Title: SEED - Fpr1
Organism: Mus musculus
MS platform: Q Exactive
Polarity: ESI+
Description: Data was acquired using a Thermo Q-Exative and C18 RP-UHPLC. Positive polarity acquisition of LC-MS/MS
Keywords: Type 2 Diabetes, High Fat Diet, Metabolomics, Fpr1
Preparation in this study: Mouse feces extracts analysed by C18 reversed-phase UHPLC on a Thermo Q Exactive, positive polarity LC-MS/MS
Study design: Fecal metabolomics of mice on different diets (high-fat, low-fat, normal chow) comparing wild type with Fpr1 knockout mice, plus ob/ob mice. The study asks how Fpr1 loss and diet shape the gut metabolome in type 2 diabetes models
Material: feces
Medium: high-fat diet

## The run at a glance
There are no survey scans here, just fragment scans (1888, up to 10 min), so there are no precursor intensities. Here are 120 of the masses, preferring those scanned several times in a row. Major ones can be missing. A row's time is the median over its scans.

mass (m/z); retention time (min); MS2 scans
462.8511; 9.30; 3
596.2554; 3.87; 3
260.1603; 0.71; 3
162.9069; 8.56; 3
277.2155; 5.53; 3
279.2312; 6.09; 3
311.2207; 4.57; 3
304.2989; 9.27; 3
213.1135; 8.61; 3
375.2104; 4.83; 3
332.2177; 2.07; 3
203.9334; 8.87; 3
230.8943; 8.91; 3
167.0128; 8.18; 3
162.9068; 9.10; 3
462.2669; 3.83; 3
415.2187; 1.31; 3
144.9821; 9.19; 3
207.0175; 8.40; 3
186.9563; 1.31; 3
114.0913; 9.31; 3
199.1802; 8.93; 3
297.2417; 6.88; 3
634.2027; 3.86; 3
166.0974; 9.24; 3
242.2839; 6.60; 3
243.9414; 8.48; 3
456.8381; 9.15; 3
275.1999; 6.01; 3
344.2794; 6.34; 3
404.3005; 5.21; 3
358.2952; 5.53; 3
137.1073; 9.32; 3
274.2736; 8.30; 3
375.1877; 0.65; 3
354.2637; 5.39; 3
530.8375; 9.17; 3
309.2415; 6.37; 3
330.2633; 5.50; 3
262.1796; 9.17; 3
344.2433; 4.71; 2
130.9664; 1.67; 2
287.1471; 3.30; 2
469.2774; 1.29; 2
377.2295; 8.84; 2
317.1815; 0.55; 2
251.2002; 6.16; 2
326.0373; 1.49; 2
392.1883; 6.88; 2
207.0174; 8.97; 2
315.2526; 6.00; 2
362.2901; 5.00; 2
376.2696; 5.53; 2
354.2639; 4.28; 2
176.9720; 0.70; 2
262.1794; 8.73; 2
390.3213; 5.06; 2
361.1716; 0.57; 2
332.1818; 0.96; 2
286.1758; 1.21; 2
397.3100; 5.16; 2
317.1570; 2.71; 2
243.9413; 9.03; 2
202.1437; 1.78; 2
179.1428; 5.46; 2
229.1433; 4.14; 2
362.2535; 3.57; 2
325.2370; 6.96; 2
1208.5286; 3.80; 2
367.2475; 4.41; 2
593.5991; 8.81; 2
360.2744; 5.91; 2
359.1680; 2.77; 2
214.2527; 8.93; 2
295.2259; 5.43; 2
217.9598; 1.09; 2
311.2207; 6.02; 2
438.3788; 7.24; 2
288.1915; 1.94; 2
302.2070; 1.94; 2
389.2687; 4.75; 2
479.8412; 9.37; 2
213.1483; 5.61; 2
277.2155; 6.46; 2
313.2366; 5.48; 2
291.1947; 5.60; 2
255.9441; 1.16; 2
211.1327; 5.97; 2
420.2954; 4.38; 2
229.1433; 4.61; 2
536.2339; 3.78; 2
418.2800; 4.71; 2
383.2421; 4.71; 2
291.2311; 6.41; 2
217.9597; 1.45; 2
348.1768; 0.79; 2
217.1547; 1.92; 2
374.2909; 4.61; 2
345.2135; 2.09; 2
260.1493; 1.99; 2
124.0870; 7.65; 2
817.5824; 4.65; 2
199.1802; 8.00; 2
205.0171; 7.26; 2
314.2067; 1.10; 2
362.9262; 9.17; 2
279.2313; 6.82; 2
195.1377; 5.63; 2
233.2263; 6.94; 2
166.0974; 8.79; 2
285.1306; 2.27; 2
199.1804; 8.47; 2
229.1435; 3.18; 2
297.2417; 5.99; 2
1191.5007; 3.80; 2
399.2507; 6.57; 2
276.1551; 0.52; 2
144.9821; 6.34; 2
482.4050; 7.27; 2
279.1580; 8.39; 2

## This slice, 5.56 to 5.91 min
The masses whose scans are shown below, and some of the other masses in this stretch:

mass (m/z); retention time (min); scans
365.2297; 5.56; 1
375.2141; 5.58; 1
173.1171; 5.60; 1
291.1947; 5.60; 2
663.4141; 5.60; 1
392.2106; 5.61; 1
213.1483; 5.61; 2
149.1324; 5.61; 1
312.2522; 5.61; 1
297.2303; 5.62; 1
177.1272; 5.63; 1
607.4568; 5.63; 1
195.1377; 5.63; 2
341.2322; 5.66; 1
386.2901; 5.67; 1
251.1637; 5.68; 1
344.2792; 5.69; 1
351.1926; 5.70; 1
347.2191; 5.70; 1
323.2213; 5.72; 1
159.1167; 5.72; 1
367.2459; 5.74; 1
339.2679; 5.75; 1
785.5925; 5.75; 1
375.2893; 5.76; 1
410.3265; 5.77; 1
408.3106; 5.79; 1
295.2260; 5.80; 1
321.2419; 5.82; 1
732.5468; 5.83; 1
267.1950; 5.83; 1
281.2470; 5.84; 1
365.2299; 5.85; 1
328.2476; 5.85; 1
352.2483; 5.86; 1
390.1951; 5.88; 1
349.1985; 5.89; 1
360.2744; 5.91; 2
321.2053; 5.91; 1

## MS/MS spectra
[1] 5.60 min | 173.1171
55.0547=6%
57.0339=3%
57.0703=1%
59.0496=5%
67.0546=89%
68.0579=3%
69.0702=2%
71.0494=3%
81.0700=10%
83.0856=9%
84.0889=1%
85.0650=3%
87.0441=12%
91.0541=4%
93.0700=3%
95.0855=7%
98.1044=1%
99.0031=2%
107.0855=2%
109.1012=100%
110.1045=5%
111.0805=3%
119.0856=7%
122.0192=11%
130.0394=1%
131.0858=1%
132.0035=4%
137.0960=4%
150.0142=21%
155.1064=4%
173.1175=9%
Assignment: Likely formula C9H16O3 ([M+H]+, ion C9H17O3+). (p = 0.95).
Assigned peaks:
  173.1175 = precursor
  119.0856 = C9H11+ loss of 3 H2O
  109.1012 = C8H13+ loss of CH2O2 + H2O
  95.0855 = C7H11+ loss of C2H6O3
  87.0441 = C4H7O2+ loss of C5H10O
  83.0856 = C6H11+ loss of C3H6O3
  81.0700 = C6H9+ loss of C3H8O3
  67.0546 = C5H7+
  59.0496 = C3H7O+
  55.0547 = C4H7+
Ranked candidates for C9H16O3 [M+H]+:
  FA 9:1+1O, O=CCCCCCCCC(=O)O, p=0.11
  none of these, p=0.89

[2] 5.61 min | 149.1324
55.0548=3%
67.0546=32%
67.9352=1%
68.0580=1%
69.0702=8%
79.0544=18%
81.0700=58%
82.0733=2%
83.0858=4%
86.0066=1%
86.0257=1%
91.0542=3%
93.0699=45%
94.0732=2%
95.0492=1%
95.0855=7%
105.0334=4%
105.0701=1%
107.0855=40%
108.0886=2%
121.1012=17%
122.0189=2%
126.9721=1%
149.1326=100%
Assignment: The ion is C11H17+. (p = 1.00).
Assigned peaks:
  149.1326 = precursor
  121.1012 = C9H13+ loss of C2H4
  107.0855 = C8H11+ loss of C3H6
  95.0855 = C7H11+ loss of C4H6
  93.0699 = C7H9+ loss of C4H8
  91.0542 = C7H7+ loss of C4H10
  83.0858 = C6H11+ loss of C5H6
  81.0700 = C6H9+ loss of C5H8
  79.0544 = C6H7+ loss of C5H10
  69.0702 = C5H9+ loss of C6H8
  67.0546 = C5H7+ loss of C6H10
  55.0548 = C4H7+ loss of C7H10

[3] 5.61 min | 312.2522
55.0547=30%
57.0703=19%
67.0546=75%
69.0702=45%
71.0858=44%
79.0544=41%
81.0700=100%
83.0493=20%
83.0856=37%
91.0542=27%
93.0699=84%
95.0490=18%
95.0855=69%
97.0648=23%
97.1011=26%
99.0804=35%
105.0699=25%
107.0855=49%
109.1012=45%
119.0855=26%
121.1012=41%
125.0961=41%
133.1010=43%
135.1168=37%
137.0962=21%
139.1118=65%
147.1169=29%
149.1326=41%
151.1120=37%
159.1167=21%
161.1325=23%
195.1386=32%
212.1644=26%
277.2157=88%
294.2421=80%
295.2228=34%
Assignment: The ion is C18H34NO3+. (p = 0.99).
Assigned peaks:
  294.2421 = C18H32NO2+ loss of H2O
  277.2157 = C18H29O2+ loss of H2O + NH3
  212.1644 = C12H22NO2+
  195.1386 = C12H19O2+
  161.1325 = C12H17+
  159.1167 = C12H15+
  151.1120 = C10H15O+
  149.1326 = C11H17+
  147.1169 = C11H15+
  139.1118 = C9H15O+
  137.0962 = C9H13O+
  135.1168 = C10H15+
  133.1010 = C10H13+
  125.0961 = C8H13O+
  121.1012 = C9H13+
  119.0855 = C9H11+
  109.1012 = C8H13+
  107.0855 = C8H11+
  105.0699 = C8H9+
  99.0804 = C6H11O+
  97.1011 = C7H13+
  97.0648 = C6H9O+
  95.0855 = C7H11+
  95.0490 = C6H7O+
  93.0699 = C7H9+
  91.0542 = C7H7+
  83.0856 = C6H11+
  83.0493 = C5H7O+
  81.0700 = C6H9+
  79.0544 = C6H7+
  71.0858 = C5H11+
  69.0702 = C5H9+
  67.0546 = C5H7+
  57.0703 = C4H9+
  55.0547 = C4H7+

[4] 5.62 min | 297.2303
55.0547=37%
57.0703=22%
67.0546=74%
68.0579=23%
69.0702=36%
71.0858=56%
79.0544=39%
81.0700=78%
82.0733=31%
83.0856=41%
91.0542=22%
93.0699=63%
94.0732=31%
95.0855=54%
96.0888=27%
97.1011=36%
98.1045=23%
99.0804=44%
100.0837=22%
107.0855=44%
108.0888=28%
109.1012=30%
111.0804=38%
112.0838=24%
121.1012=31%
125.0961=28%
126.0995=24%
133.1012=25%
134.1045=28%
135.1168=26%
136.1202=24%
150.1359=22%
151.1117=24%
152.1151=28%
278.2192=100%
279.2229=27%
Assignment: By mass alone: 135.1168 C10H15+, 133.1012 C10H13+, 121.1012 C9H13+, 109.1012 C8H13+, 107.0855 C8H11+, 97.1011 C7H13+, 95.0855 C7H11+, 93.0699 C7H9+, 91.0542 C7H7+, 83.0856 C6H11+, 81.0700 C6H9+, 79.0544 C6H7+, 71.0858 C5H11+, 69.0702 C5H9+, 67.0546 C5H7+, 57.0703 C4H9+, 55.0547 C4H7+.

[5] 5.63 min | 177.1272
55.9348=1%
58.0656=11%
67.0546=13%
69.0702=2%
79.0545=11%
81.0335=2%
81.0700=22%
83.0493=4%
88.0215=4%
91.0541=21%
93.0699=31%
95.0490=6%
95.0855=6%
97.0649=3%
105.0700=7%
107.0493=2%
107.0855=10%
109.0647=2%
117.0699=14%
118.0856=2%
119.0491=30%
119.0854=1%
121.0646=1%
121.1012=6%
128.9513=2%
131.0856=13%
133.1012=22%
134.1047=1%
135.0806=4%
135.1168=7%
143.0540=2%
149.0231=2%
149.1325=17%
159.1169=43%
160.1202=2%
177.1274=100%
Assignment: The ion is C12H17O+. (p = 1.00).
Assigned peaks:
  177.1274 = precursor
  159.1169 = C12H15+ loss of H2O
  149.1325 = C11H17+ loss of CO
  135.1168 = C10H15+ loss of C2H2O
  135.0806 = C9H11O+ loss of C3H6
  133.1012 = C10H13+ loss of C2H4O
  131.0856 = C10H11+ loss of C2H6O
  121.1012 = C9H13+ loss of C3H4O
  119.0491 = C8H7O+ loss of C4H10
  117.0699 = C9H9+ loss of C3H8O
  107.0855 = C8H11+ loss of C4H6O
  107.0493 = C7H7O+ loss of C5H10
  105.0700 = C8H9+ loss of C4H8O
  97.0649 = C6H9O+ loss of C6H8
  95.0855 = C7H11+ loss of C5H6O
  95.0490 = C6H7O+ loss of C6H10
  93.0699 = C7H9+ loss of C5H8O
  91.0541 = C7H7+ loss of C5H10O
  83.0493 = C5H7O+ loss of C7H10
  81.0700 = C6H9+ loss of C6H8O
  81.0335 = C5H5O+ loss of C7H12
  79.0545 = C6H7+ loss of C6H10O
  69.0702 = C5H9+
  67.0546 = C5H7+

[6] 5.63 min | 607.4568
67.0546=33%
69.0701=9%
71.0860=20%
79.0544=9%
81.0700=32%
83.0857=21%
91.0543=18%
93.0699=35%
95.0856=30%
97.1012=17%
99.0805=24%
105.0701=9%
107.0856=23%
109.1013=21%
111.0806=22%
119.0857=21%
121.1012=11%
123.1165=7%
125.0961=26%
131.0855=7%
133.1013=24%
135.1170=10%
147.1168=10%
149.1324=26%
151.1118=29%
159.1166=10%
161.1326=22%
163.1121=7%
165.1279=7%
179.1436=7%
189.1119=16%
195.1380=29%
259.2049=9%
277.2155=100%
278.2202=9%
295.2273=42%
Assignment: Formula candidates: C36H63O7+ 0.84. If right, neutral C36H62O7, [M+H]+. If C36H63O7+: fragment formulas: 295.2273 C18H31O3+, 277.2155 C18H29O2+, 259.2049 C18H27O+, 195.1380 C12H19O2+, 189.1119 C9H17O4+, 179.1436 C12H19O+, 165.1279 C11H17O+, 163.1121 C11H15O+, 161.1326 C12H17+, 159.1166 C12H15+, 151.1118 C10H15O+, 149.1324 C11H17+, 147.1168 C11H15+, 135.1170 C10H15+, 133.1013 C10H13+, 131.0855 C10H11+, 125.0961 C8H13O+, 123.1165 C9H15+, 121.1012 C9H13+, 119.0857 C9H11+, 111.0806 C7H11O+, 109.1013 C8H13+, 107.0856 C8H11+, 105.0701 C8H9+, 99.0805 C6H11O+, 97.1012 C7H13+, 95.0856 C7H11+, 93.0699 C7H9+, 91.0543 C7H7+, 83.0857 C6H11+, 81.0700 C6H9+, 79.0544 C6H7+, 71.0860 C5H11+, 69.0701 C5H9+, 67.0546 C5H7+. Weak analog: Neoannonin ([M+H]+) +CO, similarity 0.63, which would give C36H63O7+.

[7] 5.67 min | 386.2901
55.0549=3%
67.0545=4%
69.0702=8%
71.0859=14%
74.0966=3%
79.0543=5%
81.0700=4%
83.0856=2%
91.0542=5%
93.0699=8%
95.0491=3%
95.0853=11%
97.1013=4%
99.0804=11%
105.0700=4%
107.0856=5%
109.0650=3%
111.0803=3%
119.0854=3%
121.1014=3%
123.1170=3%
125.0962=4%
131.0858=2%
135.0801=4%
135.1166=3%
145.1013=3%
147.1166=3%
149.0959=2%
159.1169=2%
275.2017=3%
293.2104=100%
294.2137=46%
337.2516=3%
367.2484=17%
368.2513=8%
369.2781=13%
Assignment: Likely formula C21H36O5 ([M+NH4]+, ion C21H40NO5+). (p = 0.90).
Assigned peaks:
  293.2104 = C18H29O3+
  125.0962 = C8H13O+
  107.0856 = C8H11+
  99.0804 = C6H11O+
  95.0853 = C7H11+
  93.0699 = C7H9+
  91.0542 = C7H7+
  81.0700 = C6H9+
  79.0543 = C6H7+
  71.0859 = C5H11+
  69.0702 = C5H9+
  67.0545 = C5H7+

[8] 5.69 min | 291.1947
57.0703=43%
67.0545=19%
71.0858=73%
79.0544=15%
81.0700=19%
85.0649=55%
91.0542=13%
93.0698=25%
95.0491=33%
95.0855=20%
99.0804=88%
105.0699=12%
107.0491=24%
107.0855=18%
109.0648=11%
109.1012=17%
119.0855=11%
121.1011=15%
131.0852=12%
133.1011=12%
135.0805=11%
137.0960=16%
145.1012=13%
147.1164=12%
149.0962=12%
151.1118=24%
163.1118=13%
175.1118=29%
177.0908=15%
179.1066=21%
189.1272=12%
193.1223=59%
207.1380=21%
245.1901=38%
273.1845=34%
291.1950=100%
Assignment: The ion is C18H27O3+. (p = 1.00).
Assigned peaks:
  291.1950 = precursor
  273.1845 = C18H25O2+ loss of H2O
  245.1901 = C17H25O+ loss of CH2O2
  207.1380 = C13H19O2+ loss of C5H8O
  193.1223 = C12H17O2+ loss of C6H10O
  189.1272 = C13H17O+
  179.1066 = C11H15O2+
  177.0908 = C11H13O2+
  175.1118 = C12H15O+
  163.1118 = C11H15O+
  151.1118 = C10H15O+
  149.0962 = C10H13O+
  147.1164 = C11H15+
  145.1012 = C11H13+
  137.0960 = C9H13O+
  135.0805 = C9H11O+
  133.1011 = C10H13+
  131.0852 = C10H11+
  121.1011 = C9H13+
  119.0855 = C9H11+
  109.1012 = C8H13+
  109.0648 = C7H9O+
  107.0855 = C8H11+
  107.0491 = C7H7O+
  105.0699 = C8H9+
  99.0804 = C6H11O+
  95.0855 = C7H11+
  95.0491 = C6H7O+
  93.0698 = C7H9+
  91.0542 = C7H7+
  85.0649 = C5H9O+
  81.0700 = C6H9+
  79.0544 = C6H7+
  71.0858 = C5H11+
  67.0545 = C5H7+
  57.0703 = C4H9+

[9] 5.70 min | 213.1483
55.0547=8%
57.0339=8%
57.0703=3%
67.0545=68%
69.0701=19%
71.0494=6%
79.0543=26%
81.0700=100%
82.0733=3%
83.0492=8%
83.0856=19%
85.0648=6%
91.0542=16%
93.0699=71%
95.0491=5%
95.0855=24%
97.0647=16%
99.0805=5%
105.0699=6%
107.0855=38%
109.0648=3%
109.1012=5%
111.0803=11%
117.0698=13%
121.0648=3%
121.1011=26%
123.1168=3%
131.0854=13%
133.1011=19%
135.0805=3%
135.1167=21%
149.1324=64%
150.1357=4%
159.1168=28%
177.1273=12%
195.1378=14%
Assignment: The ion is C12H21O3+. (p = 1.00).
Assigned peaks:
  195.1378 = C12H19O2+ loss of H2O
  177.1273 = C12H17O+ loss of 2 H2O
  159.1168 = C12H15+ loss of 3 H2O
  149.1324 = C11H17+ loss of CH2O2 + H2O
  135.1167 = C10H15+ loss of C2H6O3
  133.1011 = C10H13+
  131.0854 = C10H11+
  121.1011 = C9H13+ loss of C3H8O3
  117.0698 = C9H9+
  111.0803 = C7H11O+
  109.1012 = C8H13+
  107.0855 = C8H11+
  105.0699 = C8H9+
  99.0805 = C6H11O+
  97.0647 = C6H9O+
  95.0855 = C7H11+
  95.0491 = C6H7O+
  93.0699 = C7H9+
  91.0542 = C7H7+
  85.0648 = C5H9O+
  83.0856 = C6H11+
  83.0492 = C5H7O+
  81.0700 = C6H9+
  79.0543 = C6H7+
  71.0494 = C4H7O+
  69.0701 = C5H9+
  67.0545 = C5H7+
  57.0339 = C3H5O+
  55.0547 = C4H7+

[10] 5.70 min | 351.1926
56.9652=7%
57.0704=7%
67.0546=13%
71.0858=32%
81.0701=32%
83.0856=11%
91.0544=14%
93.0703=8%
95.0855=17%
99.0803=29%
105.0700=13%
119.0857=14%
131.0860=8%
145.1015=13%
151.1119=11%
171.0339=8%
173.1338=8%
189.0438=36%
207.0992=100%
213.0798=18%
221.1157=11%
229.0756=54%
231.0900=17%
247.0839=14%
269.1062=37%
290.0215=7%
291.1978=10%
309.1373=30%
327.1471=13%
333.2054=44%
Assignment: The ion is C18H32KO4+. This ion alone may not settle the call.

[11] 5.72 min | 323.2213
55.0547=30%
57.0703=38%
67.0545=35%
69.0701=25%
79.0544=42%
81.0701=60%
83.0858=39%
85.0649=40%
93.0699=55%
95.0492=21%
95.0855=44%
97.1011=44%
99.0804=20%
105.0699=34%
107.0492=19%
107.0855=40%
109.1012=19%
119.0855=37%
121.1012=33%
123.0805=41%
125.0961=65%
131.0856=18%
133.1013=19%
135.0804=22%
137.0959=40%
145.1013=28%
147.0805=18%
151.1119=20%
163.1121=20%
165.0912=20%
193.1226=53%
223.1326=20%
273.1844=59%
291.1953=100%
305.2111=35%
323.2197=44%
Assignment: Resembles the [M+H-H2O]+ spectrum of FA 18:3;O2 (m/z 293.2111); the precursor differs by +CH2O. Ion formula C19H31O4+. The link is tentative.
Assigned peaks:
  323.2197 = precursor
  305.2111 = C19H29O3+ loss of H2O
  193.1226 = C12H17O2+
  165.0912 = C10H13O2+
  163.1121 = C11H15O+
  151.1119 = C10H15O+
  147.0805 = C10H11O+
  145.1013 = C11H13+
  137.0959 = C9H13O+
  135.0804 = C9H11O+
  133.1013 = C10H13+
  131.0856 = C10H11+
  125.0961 = C8H13O+
  123.0805 = C8H11O+
  121.1012 = C9H13+
  119.0855 = C9H11+
  109.1012 = C8H13+
  107.0855 = C8H11+
  107.0492 = C7H7O+
  105.0699 = C8H9+
  99.0804 = C6H11O+
  97.1011 = C7H13+
  95.0855 = C7H11+
  95.0492 = C6H7O+
  93.0699 = C7H9+
  85.0649 = C5H9O+
  83.0858 = C6H11+
  81.0701 = C6H9+
  79.0544 = C6H7+
  69.0701 = C5H9+
  67.0545 = C5H7+
  55.0547 = C4H7+

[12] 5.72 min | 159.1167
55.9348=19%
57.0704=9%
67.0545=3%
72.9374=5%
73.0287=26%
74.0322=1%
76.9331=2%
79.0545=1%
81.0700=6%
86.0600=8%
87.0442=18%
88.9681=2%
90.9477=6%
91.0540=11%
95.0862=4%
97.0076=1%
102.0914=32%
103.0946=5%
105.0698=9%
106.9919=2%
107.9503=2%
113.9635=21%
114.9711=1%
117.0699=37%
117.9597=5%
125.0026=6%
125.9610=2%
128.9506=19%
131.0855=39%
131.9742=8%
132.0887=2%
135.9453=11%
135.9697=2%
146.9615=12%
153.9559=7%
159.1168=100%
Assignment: Ion formula probably C12H15+. Possibly formed in the source.

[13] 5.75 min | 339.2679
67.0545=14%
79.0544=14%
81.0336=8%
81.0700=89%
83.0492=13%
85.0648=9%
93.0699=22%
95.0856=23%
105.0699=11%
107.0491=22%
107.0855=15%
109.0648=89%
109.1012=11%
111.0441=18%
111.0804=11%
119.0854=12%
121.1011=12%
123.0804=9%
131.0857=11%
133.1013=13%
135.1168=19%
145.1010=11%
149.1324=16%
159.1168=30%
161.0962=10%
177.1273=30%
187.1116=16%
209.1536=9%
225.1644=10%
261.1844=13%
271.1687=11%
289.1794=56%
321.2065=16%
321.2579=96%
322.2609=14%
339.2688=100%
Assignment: Ion formula probably C24H35O+. Possibly formed in the source. (p = 0.54).
Assigned peaks:
  339.2688 = precursor
  321.2579 = C24H33+ loss of H2O
  225.1644 = C17H21+
  187.1116 = C13H15O+
  177.1273 = C12H17O+
  161.0962 = C11H13O+
  159.1168 = C12H15+
  149.1324 = C11H17+
  145.1010 = C11H13+
  135.1168 = C10H15+
  133.1013 = C10H13+
  131.0857 = C10H11+
  123.0804 = C8H11O+
  121.1011 = C9H13+
  119.0854 = C9H11+
  111.0804 = C7H11O+
  109.1012 = C8H13+
  109.0648 = C7H9O+
  107.0855 = C8H11+
  107.0491 = C7H7O+
  105.0699 = C8H9+
  95.0856 = C7H11+
  93.0699 = C7H9+
  85.0648 = C5H9O+
  83.0492 = C5H7O+
  81.0700 = C6H9+
  81.0336 = C5H5O+
  79.0544 = C6H7+
  67.0545 = C5H7+

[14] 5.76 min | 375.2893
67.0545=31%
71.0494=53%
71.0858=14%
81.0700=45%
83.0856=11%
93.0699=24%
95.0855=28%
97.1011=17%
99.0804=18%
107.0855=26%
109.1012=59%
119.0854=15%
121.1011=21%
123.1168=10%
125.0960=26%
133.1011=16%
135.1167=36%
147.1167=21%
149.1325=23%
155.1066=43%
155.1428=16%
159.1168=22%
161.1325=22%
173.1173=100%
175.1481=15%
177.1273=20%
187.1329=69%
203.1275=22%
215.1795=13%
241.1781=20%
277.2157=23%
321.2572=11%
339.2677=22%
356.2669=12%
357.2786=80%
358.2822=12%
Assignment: The ion is C24H39O3+. (p = 0.98). Likely class: Steroids and steroid derivatives.
Assigned peaks:
  357.2786 = C24H37O2+ loss of H2O
  339.2677 = C24H35O+ loss of 2 H2O
  321.2572 = C24H33+ loss of 3 H2O
  277.2157 = C18H29O2+ loss of C6H10O
  215.1795 = C16H23+
  187.1329 = C10H19O3+
  177.1273 = C12H17O+
  175.1481 = C13H19+
  173.1173 = C9H17O3+
  161.1325 = C12H17+
  159.1168 = C12H15+
  155.1428 = C10H19O+
  155.1066 = C9H15O2+
  149.1325 = C11H17+
  147.1167 = C11H15+
  135.1167 = C10H15+
  133.1011 = C10H13+
  125.0960 = C8H13O+
  123.1168 = C9H15+
  121.1011 = C9H13+
  119.0854 = C9H11+
  109.1012 = C8H13+
  107.0855 = C8H11+
  99.0804 = C6H11O+
  97.1011 = C7H13+
  95.0855 = C7H11+
  93.0699 = C7H9+
  83.0856 = C6H11+
  81.0700 = C6H9+
  71.0858 = C5H11+
  71.0494 = C4H7O+
  67.0545 = C5H7+

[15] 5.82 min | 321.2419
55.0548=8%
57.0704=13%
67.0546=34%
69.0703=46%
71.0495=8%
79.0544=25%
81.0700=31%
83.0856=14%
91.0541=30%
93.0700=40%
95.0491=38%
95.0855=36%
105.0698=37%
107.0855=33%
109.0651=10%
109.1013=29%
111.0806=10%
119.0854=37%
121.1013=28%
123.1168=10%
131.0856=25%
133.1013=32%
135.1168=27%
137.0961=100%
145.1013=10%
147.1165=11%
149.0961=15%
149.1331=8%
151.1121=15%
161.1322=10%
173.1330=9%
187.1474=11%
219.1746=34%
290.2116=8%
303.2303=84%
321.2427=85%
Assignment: Likely formula C20H32O3 ([M+H]+, ion C20H33O3+). (p = 0.78).
Assigned peaks:
  321.2427 = precursor
  303.2303 = C20H31O2+ loss of H2O
  219.1746 = C15H23O+
  187.1474 = C14H19+
  173.1330 = C13H17+
  161.1322 = C12H17+
  151.1121 = C10H15O+
  149.1331 = C11H17+
  149.0961 = C10H13O+
  147.1165 = C11H15+
  145.1013 = C11H13+
  137.0961 = C9H13O+
  135.1168 = C10H15+
  133.1013 = C10H13+
  131.0856 = C10H11+
  123.1168 = C9H15+
  121.1013 = C9H13+
  119.0854 = C9H11+
  111.0806 = C7H11O+
  109.1013 = C8H13+
  109.0651 = C7H9O+
  107.0855 = C8H11+
  105.0698 = C8H9+
  95.0855 = C7H11+
  95.0491 = C6H7O+
  93.0700 = C7H9+
  91.0541 = C7H7+
  83.0856 = C6H11+
  81.0700 = C6H9+
  79.0544 = C6H7+
  71.0495 = C4H7O+
  69.0703 = C5H9+
  67.0546 = C5H7+
  57.0704 = C4H9+
  55.0548 = C4H7+

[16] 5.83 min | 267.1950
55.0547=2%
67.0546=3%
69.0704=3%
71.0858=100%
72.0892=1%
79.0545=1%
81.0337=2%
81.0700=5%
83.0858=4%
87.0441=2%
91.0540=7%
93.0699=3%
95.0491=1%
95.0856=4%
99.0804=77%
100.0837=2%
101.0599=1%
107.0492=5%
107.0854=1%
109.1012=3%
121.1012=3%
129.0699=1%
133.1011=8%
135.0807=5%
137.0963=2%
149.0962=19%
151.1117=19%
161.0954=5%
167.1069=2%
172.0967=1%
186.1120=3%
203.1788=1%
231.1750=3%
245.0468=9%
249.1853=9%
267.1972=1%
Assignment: Tentatively the lipid FA 16:3;O (C16H26O3, [M+H]+). (p = 0.57).
Assigned peaks:
  267.1972 = precursor
  249.1853 = C16H25O2+ loss of H2O
  151.1117 = C10H15O+
  149.0962 = C10H13O+
  135.0807 = C9H11O+
  133.1011 = C10H13+
  107.0492 = C7H7O+
  99.0804 = C6H11O+
  91.0540 = C7H7+
  83.0858 = C6H11+
  81.0700 = C6H9+
  71.0858 = C5H11+

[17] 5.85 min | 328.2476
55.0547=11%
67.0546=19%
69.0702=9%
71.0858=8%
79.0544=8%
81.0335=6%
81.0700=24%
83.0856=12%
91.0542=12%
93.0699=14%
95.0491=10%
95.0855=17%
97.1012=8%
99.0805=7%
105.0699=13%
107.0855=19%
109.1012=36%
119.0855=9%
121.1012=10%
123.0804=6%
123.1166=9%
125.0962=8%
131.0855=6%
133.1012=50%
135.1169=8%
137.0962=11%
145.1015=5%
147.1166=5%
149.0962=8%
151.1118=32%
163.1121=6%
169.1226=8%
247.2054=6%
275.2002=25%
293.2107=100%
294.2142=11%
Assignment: Likely formula C18H30O4 ([M+NH4]+, ion C18H34NO4+). (p = 0.99).
Assigned peaks:
  293.2107 = C18H29O3+ loss of H2O + NH3
  275.2002 = C18H27O2+ loss of 2 H2O + NH3
  247.2054 = C17H27O+
  169.1226 = C10H17O2+
  163.1121 = C11H15O+
  151.1118 = C10H15O+
  149.0962 = C10H13O+
  147.1166 = C11H15+
  145.1015 = C11H13+
  137.0962 = C9H13O+
  135.1169 = C10H15+
  133.1012 = C10H13+
  131.0855 = C10H11+
  125.0962 = C8H13O+
  123.1166 = C9H15+
  123.0804 = C8H11O+
  121.1012 = C9H13+
  119.0855 = C9H11+
  109.1012 = C8H13+
  107.0855 = C8H11+
  105.0699 = C8H9+
  99.0805 = C6H11O+
  97.1012 = C7H13+
  95.0855 = C7H11+
  95.0491 = C6H7O+
  93.0699 = C7H9+
  91.0542 = C7H7+
  83.0856 = C6H11+
  81.0700 = C6H9+
  81.0335 = C5H5O+
  79.0544 = C6H7+
  71.0858 = C5H11+
  69.0702 = C5H9+
  67.0546 = C5H7+
  55.0547 = C4H7+

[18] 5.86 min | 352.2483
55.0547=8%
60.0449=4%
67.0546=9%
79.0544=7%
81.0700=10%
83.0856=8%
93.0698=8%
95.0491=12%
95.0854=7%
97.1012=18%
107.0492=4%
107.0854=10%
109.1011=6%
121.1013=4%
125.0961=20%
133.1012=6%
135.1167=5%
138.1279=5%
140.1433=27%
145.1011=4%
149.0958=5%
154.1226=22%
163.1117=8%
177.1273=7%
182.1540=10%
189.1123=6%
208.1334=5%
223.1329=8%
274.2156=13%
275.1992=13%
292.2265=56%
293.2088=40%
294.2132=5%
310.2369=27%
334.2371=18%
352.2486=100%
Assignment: The ion is C20H34NO4+. (p = 0.99).
Assigned peaks:
  352.2486 = precursor
  334.2371 = C20H32NO3+ loss of H2O
  310.2369 = C18H32NO3+ loss of C2H2O
  292.2265 = C18H30NO2+ loss of C2H4O2
  275.1992 = C18H27O2+ loss of C2H7NO2
  274.2156 = C18H28NO+ loss of C2H6O3
  223.1329 = C13H19O3+
  208.1334 = C12H18NO2+
  189.1123 = C9H17O4+
  182.1540 = C11H20NO+
  177.1273 = C12H17O+
  163.1117 = C11H15O+
  154.1226 = C9H16NO+
  149.0958 = C10H13O+
  145.1011 = C11H13+
  140.1433 = C9H18N+
  138.1279 = C9H16N+
  135.1167 = C10H15+
  133.1012 = C10H13+
  125.0961 = C8H13O+
  121.1013 = C9H13+
  109.1011 = C8H13+
  107.0854 = C8H11+
  107.0492 = C7H7O+
  97.1012 = C7H13+
  95.0854 = C7H11+
  95.0491 = C6H7O+
  93.0698 = C7H9+
  83.0856 = C6H11+
  81.0700 = C6H9+
  79.0544 = C6H7+
  67.0546 = C5H7+
  60.0449 = C2H6NO+
  55.0547 = C4H7+

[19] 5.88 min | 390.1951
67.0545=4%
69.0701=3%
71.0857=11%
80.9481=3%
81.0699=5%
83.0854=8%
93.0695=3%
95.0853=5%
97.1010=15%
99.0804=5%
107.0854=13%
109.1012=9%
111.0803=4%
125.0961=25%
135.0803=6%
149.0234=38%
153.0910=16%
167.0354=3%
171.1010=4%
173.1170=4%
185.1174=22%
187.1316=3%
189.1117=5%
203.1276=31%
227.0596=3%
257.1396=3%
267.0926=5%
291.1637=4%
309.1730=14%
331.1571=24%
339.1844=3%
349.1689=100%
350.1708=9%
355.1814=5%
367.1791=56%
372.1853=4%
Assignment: By mass alone: 109.1012 C8H13+, 107.0854 C8H11+, 97.1010 C7H13+, 95.0853 C7H11+, 83.0854 C6H11+, 71.0857 C5H11+.

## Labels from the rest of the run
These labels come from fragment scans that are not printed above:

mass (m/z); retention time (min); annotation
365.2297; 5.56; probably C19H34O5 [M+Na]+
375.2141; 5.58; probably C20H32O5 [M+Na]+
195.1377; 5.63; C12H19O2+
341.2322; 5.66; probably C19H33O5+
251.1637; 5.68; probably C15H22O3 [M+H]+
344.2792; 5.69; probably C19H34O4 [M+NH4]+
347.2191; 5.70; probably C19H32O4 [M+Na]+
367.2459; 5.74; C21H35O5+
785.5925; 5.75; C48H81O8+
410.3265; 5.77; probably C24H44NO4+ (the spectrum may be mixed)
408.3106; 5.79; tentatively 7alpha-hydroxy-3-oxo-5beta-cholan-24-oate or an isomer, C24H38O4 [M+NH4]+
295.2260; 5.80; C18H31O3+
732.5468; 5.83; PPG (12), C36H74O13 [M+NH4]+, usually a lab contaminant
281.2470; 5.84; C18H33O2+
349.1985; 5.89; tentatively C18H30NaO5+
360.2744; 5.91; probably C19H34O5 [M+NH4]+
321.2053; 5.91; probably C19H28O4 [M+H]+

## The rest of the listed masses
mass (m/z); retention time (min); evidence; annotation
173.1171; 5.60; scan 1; probably C9H16O3 [M+H]+
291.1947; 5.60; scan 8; C18H27O3+
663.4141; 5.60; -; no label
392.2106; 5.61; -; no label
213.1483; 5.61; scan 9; C12H21O3+
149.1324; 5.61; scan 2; C11H17+
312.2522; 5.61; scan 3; C18H34NO3+
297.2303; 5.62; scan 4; no label
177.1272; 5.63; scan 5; C12H17O+
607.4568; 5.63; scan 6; no label
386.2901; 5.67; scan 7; probably C21H36O5 [M+NH4]+
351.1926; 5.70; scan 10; probably C18H32KO4+
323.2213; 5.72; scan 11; C19H31O4+
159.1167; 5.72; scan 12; tentatively C12H15+
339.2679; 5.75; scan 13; tentatively C24H35O+
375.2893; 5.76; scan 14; C24H39O3+
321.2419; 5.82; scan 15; probably C20H32O3 [M+H]+
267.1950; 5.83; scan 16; tentatively FA 16:3;O, C16H26O3 [M+H]+
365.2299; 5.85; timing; probably [M+Na]+ of the molecule that gives 360.2744 (C19H34O5)
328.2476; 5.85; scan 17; probably C18H30O4 [M+NH4]+
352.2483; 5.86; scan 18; C20H34NO4+
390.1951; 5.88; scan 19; no label

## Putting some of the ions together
- At 5.91 min, 2 masses probably come from one molecule, C19H34O5: 360.2744 [M+NH4]+ and 365.2299 [M+Na]+.